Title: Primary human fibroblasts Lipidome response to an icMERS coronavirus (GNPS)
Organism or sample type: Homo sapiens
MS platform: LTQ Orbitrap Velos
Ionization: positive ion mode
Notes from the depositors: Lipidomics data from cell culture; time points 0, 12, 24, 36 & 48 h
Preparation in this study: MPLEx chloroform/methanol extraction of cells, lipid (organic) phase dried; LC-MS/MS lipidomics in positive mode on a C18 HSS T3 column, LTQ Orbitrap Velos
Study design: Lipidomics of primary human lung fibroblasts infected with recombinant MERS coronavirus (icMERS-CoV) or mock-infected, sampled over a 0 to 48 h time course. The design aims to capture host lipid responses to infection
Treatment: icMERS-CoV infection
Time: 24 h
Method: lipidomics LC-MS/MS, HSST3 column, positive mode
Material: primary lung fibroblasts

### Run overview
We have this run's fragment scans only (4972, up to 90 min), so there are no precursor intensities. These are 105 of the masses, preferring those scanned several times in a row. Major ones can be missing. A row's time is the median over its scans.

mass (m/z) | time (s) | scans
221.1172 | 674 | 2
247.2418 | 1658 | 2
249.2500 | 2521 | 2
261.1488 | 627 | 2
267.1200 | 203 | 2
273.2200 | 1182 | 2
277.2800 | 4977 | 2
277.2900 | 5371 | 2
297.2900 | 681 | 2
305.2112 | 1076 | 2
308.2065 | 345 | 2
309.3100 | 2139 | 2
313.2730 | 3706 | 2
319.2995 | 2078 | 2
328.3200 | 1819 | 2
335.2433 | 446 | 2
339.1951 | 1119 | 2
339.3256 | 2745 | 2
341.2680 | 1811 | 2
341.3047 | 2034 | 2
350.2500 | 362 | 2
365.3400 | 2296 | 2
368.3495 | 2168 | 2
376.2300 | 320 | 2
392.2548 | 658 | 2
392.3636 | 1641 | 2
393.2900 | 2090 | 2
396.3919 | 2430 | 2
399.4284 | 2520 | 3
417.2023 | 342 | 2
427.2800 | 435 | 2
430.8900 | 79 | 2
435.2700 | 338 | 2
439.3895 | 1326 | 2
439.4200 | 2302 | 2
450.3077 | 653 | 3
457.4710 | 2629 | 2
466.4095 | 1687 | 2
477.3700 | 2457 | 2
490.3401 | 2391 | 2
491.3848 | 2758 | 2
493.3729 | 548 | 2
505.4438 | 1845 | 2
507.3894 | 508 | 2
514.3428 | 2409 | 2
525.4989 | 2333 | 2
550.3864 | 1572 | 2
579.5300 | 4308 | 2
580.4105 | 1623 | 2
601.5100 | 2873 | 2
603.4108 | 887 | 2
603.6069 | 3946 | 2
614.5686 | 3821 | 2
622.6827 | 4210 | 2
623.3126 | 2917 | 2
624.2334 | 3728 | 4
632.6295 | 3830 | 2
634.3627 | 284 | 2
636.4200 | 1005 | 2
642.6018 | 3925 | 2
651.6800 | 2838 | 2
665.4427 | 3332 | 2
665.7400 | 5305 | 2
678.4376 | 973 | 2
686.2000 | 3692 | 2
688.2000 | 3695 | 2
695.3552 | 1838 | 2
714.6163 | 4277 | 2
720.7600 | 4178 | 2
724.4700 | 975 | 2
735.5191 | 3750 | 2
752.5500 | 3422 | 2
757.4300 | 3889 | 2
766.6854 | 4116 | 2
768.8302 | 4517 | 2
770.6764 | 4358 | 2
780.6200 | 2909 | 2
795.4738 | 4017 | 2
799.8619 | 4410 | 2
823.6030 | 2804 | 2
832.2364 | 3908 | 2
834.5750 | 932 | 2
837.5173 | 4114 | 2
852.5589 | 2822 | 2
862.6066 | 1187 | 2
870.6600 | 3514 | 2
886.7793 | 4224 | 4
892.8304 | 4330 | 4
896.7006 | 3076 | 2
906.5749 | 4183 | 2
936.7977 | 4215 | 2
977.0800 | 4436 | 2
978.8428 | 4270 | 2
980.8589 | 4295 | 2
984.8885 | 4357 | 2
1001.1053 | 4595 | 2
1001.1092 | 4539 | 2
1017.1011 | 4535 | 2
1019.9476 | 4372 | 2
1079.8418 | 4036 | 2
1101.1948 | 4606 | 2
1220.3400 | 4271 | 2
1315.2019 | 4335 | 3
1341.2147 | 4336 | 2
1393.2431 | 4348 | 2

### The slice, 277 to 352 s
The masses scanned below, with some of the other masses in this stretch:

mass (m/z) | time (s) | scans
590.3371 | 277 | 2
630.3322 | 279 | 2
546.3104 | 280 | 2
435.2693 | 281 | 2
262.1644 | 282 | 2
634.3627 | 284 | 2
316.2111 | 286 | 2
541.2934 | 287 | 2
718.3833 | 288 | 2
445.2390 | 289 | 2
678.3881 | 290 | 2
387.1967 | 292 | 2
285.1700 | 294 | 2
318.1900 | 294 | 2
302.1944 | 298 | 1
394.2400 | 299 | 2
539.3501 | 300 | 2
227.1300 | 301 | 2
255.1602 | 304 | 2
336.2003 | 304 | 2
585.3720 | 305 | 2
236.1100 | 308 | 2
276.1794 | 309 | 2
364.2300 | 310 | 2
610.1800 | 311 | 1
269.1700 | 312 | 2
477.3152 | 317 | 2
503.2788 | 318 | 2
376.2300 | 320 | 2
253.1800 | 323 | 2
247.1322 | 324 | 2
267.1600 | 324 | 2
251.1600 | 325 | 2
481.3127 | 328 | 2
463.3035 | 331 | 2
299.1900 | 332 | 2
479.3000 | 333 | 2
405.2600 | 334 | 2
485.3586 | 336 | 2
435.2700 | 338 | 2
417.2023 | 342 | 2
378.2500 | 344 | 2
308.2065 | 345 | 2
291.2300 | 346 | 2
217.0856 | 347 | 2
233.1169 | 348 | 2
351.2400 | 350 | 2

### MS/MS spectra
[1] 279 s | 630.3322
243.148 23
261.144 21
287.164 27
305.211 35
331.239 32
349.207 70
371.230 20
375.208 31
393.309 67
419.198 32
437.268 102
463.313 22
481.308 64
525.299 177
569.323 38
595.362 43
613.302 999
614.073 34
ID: Candidate ion formulas, none certain: C40H44N3O4+ 0.36; C33H48N3O9+ 0.15; C37H45FN3O5+ 0.11.

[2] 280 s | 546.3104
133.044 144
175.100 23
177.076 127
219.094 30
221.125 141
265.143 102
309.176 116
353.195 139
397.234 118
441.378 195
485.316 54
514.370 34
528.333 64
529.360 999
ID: Tentative composition C23H48NO13+. This scan alone may not settle the call. Some main peaks are unassigned, so the spectrum may be mixed.

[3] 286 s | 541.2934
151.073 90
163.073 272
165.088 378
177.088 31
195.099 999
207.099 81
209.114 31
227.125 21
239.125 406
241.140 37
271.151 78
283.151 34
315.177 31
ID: Candidate ion formulas, none certain: C27H45N2O7S+ 0.12.

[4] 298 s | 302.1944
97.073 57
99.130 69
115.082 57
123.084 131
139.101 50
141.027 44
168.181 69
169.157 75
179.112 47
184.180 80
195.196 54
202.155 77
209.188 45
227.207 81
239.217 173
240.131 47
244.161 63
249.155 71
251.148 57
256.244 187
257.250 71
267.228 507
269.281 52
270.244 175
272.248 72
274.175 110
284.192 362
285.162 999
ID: Tentative composition C15H28NO5+. This scan alone may not settle the call. Some main peaks are unassigned, so the spectrum may be mixed.

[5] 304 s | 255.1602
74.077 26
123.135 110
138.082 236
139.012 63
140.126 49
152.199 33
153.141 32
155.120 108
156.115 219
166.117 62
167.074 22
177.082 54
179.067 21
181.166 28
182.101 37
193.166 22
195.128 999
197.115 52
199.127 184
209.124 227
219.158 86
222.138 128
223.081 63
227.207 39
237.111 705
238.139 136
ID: Tentative composition C14H23O4+. This scan alone may not settle the call. Some main peaks are unassigned, so the spectrum may be mixed.

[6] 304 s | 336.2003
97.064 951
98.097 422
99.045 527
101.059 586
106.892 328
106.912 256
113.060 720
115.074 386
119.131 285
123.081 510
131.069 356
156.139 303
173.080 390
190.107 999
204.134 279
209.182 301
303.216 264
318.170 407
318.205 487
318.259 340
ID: Composition C15H30NO7+; not identified further. Another ion of the same compound would help confirm this. Confidence 0.92.

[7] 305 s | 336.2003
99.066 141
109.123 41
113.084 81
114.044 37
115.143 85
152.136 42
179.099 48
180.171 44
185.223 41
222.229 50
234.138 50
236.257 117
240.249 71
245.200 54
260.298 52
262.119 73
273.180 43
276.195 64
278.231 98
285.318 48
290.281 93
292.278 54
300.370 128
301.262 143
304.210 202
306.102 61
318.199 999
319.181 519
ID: Tentative composition C15H30NO7+. Another ion of the same compound would help confirm this. Some main peaks are unassigned, so the spectrum may be mixed.

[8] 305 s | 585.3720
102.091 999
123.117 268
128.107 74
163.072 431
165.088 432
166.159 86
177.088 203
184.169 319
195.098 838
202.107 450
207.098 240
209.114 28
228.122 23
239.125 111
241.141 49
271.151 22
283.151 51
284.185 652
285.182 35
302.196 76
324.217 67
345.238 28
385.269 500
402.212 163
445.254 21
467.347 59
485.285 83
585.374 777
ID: Peaks explained: 385.269 C20H37N2O5+, 284.185 C15H26NO4+, 195.098 C6H15N2O5+, 102.091 C5H12NO+. Tentative composition C30H53N2O9+. Confidence 0.59.

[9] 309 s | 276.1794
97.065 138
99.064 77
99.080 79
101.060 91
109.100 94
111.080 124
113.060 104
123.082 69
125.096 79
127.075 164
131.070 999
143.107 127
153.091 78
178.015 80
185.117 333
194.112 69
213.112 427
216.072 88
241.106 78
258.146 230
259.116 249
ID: Candidate ion formulas, none certain: C13H26NO5+ 0.39. Mass differences fit C3H9NO2 to 185.117.

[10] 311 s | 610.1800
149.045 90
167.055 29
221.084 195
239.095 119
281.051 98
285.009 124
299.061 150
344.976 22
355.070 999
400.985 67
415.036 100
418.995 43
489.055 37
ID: Likely siloxane background ion. This scan alone may not settle the call. Confidence 0.93.

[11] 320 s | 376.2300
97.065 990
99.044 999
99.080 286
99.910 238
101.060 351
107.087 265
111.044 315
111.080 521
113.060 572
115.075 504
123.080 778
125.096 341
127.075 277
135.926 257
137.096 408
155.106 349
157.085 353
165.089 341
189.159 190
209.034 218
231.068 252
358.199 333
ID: Composition C18H34NO7+; not identified further. This scan alone may not settle the call. Confidence 0.91.

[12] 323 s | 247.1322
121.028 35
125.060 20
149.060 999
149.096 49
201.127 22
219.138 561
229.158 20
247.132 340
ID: Fragment formulas: 219.138 C14H19O2+, 149.096 C10H13O+, 149.060 C9H9O2+. Composition C15H19O3+; not identified further. Confidence 1.00.

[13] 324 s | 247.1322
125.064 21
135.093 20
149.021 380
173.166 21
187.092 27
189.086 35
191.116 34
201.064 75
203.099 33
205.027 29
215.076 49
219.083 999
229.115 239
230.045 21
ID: Composition C15H19O3+; not identified further. This scan alone may not settle the call. Some main peaks are unassigned, so the spectrum may be mixed.

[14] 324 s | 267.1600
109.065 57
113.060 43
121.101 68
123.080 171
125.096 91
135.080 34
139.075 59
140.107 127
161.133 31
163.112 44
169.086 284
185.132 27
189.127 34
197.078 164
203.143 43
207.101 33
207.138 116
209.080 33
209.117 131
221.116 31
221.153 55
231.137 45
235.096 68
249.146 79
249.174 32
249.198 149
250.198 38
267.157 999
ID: Peaks explained: 169.086 C9H13O3+, 123.080 C8H11O+. Likely formula C15H22O4 ([M+H]+, ion C15H23O4+). Confidence 0.83.

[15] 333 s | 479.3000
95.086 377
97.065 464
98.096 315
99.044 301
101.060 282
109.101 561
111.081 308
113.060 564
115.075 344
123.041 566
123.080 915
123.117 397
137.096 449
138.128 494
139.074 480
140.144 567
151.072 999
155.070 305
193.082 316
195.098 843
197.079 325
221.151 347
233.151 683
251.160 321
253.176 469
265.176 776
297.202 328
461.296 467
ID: Low-mass fragments fit 140.144 C9H18N+, 138.128 C9H16N+, 123.117 C9H15+, 98.096 C6H12N+, 95.086 C7H11+.

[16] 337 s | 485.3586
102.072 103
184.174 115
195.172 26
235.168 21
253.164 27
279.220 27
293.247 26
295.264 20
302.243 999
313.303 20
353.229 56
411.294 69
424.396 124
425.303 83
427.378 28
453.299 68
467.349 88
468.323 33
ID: Likely formula C26H48N2O6 ([M+H]+, ion C26H49N2O6+). This scan alone may not settle the call. Confidence 0.88.
Ranked candidates for C26H48N2O6 [M+H]+:
CC1(C)CC(OC(=O)CCC(=O)OC2CC(C)(C)N(CCO)C(C)(C)C2)CC(C)(C)N1CCO: 0.40
CCON1C(C)(C)CC(OC(=O)CCC(=O)OC2CC(C)(C)N(OCC)C(C)(C)C2)CC1(C)C: 0.07
other: 0.53

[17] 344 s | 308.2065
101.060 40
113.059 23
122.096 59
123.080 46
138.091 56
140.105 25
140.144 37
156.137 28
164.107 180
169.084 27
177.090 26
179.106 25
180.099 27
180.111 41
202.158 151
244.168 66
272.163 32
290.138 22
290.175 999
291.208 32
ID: Candidate ion formulas, none certain: C14H30NO6+ 0.39.

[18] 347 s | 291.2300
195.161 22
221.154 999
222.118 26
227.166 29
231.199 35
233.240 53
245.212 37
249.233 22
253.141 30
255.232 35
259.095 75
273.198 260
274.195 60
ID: Candidate ion formulas, none certain: C19H31O2+ 0.21.

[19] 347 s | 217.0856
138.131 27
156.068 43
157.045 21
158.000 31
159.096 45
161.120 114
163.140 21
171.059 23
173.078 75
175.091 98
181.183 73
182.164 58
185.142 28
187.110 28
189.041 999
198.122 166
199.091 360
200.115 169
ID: Composition C13H13O3+; not identified further. This scan alone may not settle the call. Some main peaks are unassigned, so the spectrum may be mixed.

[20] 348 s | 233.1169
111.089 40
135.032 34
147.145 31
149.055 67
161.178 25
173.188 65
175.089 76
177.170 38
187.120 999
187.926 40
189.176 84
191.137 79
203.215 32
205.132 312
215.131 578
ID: Composition C14H17O3+; not identified further. This scan alone may not settle the call. Some main peaks are unassigned, so the spectrum may be mixed.

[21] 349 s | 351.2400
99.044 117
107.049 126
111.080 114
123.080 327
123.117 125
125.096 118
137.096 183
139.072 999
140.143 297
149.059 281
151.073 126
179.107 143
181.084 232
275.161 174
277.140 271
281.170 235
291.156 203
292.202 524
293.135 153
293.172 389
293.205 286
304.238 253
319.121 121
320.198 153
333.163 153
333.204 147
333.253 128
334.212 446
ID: Candidate ion formulas, none certain: C18H31N4O3+ 0.64. If right, neutral C18H30N4O3, [M+H]+. Assuming C18H31N4O3+: assigned product ions: 334.212 C18H28N3O3+, 292.202 C16H26N3O2+, 123.080 C8H11O+. Mass differences fit NH3 to 334.212, CH5N to 320.198.

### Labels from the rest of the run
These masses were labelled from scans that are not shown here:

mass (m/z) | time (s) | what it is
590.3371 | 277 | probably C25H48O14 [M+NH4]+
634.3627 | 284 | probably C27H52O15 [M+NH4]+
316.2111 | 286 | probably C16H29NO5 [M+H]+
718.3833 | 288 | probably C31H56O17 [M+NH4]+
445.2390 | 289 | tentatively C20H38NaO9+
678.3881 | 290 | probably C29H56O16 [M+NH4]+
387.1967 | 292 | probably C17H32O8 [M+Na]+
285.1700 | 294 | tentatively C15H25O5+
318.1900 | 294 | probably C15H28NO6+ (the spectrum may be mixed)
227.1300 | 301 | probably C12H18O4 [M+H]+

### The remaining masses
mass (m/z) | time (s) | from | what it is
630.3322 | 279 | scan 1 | unlabelled
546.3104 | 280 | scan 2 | tentatively C23H48NO13+ (the spectrum may be mixed)
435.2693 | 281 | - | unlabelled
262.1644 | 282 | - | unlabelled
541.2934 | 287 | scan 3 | unlabelled
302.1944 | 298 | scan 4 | tentatively C15H28NO5+ (the spectrum may be mixed)
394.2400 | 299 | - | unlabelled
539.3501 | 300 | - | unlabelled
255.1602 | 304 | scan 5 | tentatively C14H23O4+ (the spectrum may be mixed)
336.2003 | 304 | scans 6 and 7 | probably C15H30NO7+
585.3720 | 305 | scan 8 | tentatively C30H53N2O9+
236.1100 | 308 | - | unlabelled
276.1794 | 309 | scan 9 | unlabelled
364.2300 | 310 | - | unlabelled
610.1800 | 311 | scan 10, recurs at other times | probably a siloxane background ion (perhaps background, or a peak's tail)
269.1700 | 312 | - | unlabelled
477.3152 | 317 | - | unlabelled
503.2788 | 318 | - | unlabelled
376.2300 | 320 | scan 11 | probably C18H34NO7+
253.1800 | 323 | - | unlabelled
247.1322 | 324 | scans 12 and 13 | C15H19O3+
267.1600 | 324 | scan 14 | probably C15H22O4 [M+H]+
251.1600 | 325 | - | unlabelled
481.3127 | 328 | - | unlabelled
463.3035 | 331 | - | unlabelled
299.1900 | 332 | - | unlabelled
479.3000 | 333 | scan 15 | unlabelled
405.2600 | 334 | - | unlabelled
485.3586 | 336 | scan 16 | probably C26H48N2O6 [M+H]+
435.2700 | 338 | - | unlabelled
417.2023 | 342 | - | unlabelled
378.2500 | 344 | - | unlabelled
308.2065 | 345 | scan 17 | unlabelled
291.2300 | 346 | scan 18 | unlabelled
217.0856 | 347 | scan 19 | probably C13H13O3+ (the spectrum may be mixed)
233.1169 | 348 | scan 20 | probably C14H17O3+ (the spectrum may be mixed)
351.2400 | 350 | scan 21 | unlabelled